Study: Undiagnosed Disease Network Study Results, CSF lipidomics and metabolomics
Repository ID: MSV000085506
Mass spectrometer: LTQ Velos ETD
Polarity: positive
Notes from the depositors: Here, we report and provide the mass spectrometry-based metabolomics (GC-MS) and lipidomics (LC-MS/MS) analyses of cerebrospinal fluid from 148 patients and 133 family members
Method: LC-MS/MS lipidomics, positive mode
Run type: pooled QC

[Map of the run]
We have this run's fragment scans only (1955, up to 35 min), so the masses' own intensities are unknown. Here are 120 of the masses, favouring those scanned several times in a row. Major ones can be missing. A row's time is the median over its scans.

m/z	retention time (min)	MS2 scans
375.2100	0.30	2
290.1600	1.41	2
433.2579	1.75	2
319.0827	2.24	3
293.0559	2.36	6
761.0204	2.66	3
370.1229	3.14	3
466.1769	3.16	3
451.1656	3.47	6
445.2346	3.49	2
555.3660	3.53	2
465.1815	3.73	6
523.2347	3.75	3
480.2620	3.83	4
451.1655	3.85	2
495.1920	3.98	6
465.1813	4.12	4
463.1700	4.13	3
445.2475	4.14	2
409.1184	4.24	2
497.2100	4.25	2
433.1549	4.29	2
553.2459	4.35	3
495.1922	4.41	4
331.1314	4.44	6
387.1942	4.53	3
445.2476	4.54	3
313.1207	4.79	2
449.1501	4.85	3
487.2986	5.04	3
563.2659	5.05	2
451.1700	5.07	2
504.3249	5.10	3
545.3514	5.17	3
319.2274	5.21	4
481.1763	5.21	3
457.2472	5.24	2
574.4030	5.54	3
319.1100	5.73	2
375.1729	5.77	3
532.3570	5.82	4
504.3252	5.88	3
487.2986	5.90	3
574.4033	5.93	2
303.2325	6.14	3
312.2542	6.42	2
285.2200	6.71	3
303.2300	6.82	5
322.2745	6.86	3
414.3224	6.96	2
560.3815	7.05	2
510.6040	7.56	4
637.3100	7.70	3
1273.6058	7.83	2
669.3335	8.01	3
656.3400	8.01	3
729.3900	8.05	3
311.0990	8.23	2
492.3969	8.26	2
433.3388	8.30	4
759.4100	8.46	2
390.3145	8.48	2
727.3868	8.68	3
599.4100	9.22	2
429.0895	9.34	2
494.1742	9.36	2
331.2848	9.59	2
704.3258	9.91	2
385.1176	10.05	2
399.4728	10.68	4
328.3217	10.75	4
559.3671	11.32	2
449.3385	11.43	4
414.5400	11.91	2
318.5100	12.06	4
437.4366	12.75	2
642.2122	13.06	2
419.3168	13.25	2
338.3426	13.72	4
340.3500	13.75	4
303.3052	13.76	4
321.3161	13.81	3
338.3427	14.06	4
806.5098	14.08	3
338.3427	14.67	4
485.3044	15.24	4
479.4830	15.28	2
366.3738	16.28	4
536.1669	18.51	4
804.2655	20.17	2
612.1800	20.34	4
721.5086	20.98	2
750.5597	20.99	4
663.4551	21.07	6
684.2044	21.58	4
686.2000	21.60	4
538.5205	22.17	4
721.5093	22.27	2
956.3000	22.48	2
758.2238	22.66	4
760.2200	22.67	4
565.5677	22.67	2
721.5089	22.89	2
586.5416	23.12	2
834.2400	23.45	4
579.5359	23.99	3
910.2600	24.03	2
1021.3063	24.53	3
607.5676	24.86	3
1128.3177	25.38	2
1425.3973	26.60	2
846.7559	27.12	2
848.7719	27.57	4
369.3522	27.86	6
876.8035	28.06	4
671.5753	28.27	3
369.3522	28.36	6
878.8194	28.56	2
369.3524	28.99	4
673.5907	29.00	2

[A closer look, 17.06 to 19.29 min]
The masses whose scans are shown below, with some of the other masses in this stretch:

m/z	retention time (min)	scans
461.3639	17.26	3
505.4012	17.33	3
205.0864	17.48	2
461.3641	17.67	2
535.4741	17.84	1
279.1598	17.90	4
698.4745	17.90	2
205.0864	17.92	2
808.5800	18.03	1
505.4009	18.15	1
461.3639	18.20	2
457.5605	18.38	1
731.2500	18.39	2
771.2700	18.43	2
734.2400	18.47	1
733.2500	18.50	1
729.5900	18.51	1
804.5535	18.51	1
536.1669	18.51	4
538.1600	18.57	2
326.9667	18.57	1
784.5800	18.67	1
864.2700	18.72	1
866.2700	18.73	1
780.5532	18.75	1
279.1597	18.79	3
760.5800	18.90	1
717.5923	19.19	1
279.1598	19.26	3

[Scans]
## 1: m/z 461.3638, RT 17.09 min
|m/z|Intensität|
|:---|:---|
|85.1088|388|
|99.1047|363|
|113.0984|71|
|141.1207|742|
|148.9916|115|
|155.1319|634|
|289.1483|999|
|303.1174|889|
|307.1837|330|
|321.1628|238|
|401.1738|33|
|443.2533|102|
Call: Tentative composition C29H49O4+. This scan alone may not settle the call. Some main peaks are unassigned, so the spectrum may be mixed.

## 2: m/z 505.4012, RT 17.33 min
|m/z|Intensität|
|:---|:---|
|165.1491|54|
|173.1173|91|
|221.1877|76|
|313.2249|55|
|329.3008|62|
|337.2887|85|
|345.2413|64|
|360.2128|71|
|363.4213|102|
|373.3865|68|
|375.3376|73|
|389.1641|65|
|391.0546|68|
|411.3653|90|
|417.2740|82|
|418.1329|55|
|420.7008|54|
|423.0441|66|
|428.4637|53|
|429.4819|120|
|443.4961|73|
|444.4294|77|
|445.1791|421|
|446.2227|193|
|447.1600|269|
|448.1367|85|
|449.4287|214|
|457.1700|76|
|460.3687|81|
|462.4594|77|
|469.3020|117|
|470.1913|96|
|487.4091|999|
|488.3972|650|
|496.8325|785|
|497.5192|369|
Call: Tentative composition C30H53N2O4+. This scan alone may not settle the call.

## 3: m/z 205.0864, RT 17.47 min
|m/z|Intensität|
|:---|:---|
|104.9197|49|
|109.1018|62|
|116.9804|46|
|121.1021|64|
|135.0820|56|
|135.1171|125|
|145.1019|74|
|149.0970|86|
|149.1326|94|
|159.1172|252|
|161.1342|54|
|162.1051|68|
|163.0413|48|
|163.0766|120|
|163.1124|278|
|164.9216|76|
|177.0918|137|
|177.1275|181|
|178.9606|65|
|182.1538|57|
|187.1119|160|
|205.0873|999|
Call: Tentative composition C12H13O3+. This scan alone may not settle the call.

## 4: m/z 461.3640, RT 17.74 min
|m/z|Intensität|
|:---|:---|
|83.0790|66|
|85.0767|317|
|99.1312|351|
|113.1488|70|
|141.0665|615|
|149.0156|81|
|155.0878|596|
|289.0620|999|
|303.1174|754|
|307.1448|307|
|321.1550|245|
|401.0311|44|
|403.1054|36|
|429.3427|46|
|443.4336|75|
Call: Tentative composition C29H49O4+. This scan alone may not settle the call. Some main peaks are unassigned, so the spectrum may be mixed.

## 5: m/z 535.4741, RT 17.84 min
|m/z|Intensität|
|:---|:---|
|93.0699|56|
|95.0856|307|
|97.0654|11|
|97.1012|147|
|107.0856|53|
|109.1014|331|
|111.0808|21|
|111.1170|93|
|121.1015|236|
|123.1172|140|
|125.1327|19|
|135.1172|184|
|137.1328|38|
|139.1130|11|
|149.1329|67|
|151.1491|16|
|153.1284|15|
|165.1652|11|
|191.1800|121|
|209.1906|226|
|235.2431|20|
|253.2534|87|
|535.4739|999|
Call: Tentative composition C34H63O4+.
Annotated peaks: 535.4739 = C34H63O4+ (precursor); 253.2534 = C17H33O+; 235.2431 = C17H31+; 209.1906 = C14H25O+; 191.1800 = C14H23+; 153.1284 = C10H17O+; 151.1491 = C11H19+; 149.1329 = C11H17+; 137.1328 = C10H17+; 135.1172 = C10H15+; 125.1327 = C9H17+; 123.1172 = C9H15+; 121.1015 = C9H13+; 111.1170 = C8H15+; 111.0808 = C7H11O+; 109.1014 = C8H13+; 107.0856 = C8H11+; 97.1012 = C7H13+; 95.0856 = C7H11+; 93.0699 = C7H9+

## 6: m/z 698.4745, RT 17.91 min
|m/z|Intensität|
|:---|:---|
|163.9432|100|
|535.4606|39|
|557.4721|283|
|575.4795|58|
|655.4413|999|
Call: Ion formula C36H70NNaO8P+; adduct and structure open. This scan alone may not settle the call. Some main peaks are unassigned, so the spectrum may be mixed.

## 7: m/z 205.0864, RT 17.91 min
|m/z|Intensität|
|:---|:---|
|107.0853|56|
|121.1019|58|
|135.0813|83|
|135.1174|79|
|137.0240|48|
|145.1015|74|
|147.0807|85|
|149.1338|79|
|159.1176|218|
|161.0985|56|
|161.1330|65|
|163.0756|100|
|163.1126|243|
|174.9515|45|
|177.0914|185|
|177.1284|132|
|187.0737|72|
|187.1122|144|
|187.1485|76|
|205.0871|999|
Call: Tentative composition C12H13O3+. This scan alone may not settle the call.

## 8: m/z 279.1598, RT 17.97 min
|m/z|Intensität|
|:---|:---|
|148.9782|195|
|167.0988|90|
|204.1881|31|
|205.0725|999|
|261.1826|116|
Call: Ion formula C16H23O4+; adduct and structure open. This scan alone may not settle the call. Some main peaks are unassigned, so the spectrum may be mixed.

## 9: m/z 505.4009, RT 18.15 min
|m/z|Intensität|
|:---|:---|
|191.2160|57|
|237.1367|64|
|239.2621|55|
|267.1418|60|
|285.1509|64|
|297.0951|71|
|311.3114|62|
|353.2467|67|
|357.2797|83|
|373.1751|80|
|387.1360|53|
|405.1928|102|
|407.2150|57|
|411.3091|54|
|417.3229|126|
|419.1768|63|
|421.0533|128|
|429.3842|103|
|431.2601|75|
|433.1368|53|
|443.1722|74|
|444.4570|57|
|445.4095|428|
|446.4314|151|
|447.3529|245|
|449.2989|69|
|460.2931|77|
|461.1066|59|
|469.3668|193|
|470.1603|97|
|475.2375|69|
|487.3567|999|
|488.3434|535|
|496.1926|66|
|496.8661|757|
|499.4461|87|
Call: Tentative composition C30H53N2O4+. This scan alone may not settle the call.

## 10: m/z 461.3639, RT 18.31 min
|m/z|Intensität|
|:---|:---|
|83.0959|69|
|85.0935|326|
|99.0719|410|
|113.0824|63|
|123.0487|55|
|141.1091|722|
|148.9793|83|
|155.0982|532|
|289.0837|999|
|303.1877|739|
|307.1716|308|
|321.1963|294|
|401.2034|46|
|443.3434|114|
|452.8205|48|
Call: Ion formula C29H49O4+; adduct and structure open. This scan alone may not settle the call. Some main peaks are unassigned, so the spectrum may be mixed.

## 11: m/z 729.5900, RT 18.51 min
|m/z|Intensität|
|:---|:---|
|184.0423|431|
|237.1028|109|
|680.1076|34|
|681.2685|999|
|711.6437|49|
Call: Tentative composition C41H82N2O6P+. This scan alone may not settle the call. Some main peaks are unassigned, so the spectrum may be mixed.

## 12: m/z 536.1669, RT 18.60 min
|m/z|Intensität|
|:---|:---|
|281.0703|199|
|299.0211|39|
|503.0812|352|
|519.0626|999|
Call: Reads as siloxane background ion. This scan alone may not settle the call.

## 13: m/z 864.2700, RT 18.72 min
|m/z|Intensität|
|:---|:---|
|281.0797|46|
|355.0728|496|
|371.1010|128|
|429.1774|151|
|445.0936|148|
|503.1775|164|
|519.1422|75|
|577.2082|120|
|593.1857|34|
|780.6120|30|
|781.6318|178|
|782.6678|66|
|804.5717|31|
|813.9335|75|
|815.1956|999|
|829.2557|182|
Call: Reads as siloxane background ion. This scan alone may not settle the call.

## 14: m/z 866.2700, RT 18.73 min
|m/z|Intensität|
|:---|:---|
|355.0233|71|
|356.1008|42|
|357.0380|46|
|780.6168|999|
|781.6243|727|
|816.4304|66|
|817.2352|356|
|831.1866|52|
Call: Reads as siloxane background ion. This scan alone may not settle the call.

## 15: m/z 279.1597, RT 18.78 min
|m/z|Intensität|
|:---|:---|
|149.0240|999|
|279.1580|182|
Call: Likely formula C16H22O4 ([M+H]+, ion C16H23O4+). Likely class: Benzene and substituted derivatives.
Annotated peaks: 279.1580 = C16H23O4+ (precursor); 149.0240 = C8H5O3+

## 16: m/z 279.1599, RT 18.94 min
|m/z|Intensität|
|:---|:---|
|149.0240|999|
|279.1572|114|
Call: Likely formula C16H22O4 ([M+H]+, ion C16H23O4+). Likely class: Benzene and substituted derivatives.
Annotated peaks: 279.1572 = C16H23O4+ (precursor); 149.0240 = C8H5O3+
Candidates for C16H22O4 [M+H]+, with the chance of each: Diisobutyl phthalate, CC(C)COC(=O)c1ccccc1C(=O)OCC(C)C: 0.26; Dibutyl phthalate, CCCCOC(=O)c1ccccc1C(=O)OCCCC: 0.06; Octyl hydrogen phthalate, CCCCCCCCOC(=O)c1ccccc1C(=O)O: 0.05; none of these: 0.63

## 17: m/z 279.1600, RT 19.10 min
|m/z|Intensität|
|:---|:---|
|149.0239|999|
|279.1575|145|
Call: Likely formula C16H22O4 ([M+H]+, ion C16H23O4+). Likely class: Benzene and substituted derivatives.
Annotated peaks: 279.1575 = C16H23O4+ (precursor); 149.0239 = C8H5O3+
Candidates for C16H22O4 [M+H]+, with the chance of each: Dibutyl phthalate, CCCCOC(=O)c1ccccc1C(=O)OCCCC: 0.35; Diisobutyl phthalate, CC(C)COC(=O)c1ccccc1C(=O)OCC(C)C: 0.07; Octyl hydrogen phthalate, CCCCCCCCOC(=O)c1ccccc1C(=O)O: 0.06; none of these: 0.52

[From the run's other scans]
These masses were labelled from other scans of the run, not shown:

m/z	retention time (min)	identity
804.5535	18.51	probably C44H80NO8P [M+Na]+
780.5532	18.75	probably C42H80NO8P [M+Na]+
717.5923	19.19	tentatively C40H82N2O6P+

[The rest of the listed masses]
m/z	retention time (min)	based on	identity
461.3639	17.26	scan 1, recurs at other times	tentatively C29H49O4+ (the spectrum may be mixed) (perhaps background, or a peak's tail)
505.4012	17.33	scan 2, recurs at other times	tentatively C30H53N2O4+ (perhaps background, or a peak's tail)
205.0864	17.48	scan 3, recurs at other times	tentatively C12H13O3+ (perhaps background, or a peak's tail)
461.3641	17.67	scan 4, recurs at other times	tentatively C29H49O4+ (the spectrum may be mixed) (perhaps background, or a peak's tail)
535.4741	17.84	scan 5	tentatively C34H63O4+
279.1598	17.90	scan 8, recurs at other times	probably C16H23O4+ (the spectrum may be mixed) (perhaps background, or a peak's tail)
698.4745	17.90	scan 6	probably C36H70NNaO8P+ (the spectrum may be mixed)
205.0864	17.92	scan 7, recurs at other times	tentatively C12H13O3+ (perhaps background, or a peak's tail)
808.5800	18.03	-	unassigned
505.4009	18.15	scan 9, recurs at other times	tentatively C30H53N2O4+ (perhaps background, or a peak's tail)
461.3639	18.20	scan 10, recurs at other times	probably C29H49O4+ (the spectrum may be mixed) (perhaps background, or a peak's tail)
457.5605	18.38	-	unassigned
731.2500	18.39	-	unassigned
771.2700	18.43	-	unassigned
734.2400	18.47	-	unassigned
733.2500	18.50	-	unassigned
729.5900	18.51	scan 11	tentatively C41H82N2O6P+ (the spectrum may be mixed)
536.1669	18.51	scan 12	probably a siloxane background ion
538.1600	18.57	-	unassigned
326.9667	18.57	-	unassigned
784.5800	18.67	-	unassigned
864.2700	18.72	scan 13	probably a siloxane background ion
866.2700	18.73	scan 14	probably a siloxane background ion
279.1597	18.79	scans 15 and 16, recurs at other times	probably C16H22O4 [M+H]+ (perhaps background, or a peak's tail)
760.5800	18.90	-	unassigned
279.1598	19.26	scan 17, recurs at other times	probably C16H22O4 [M+H]+ (perhaps background, or a peak's tail)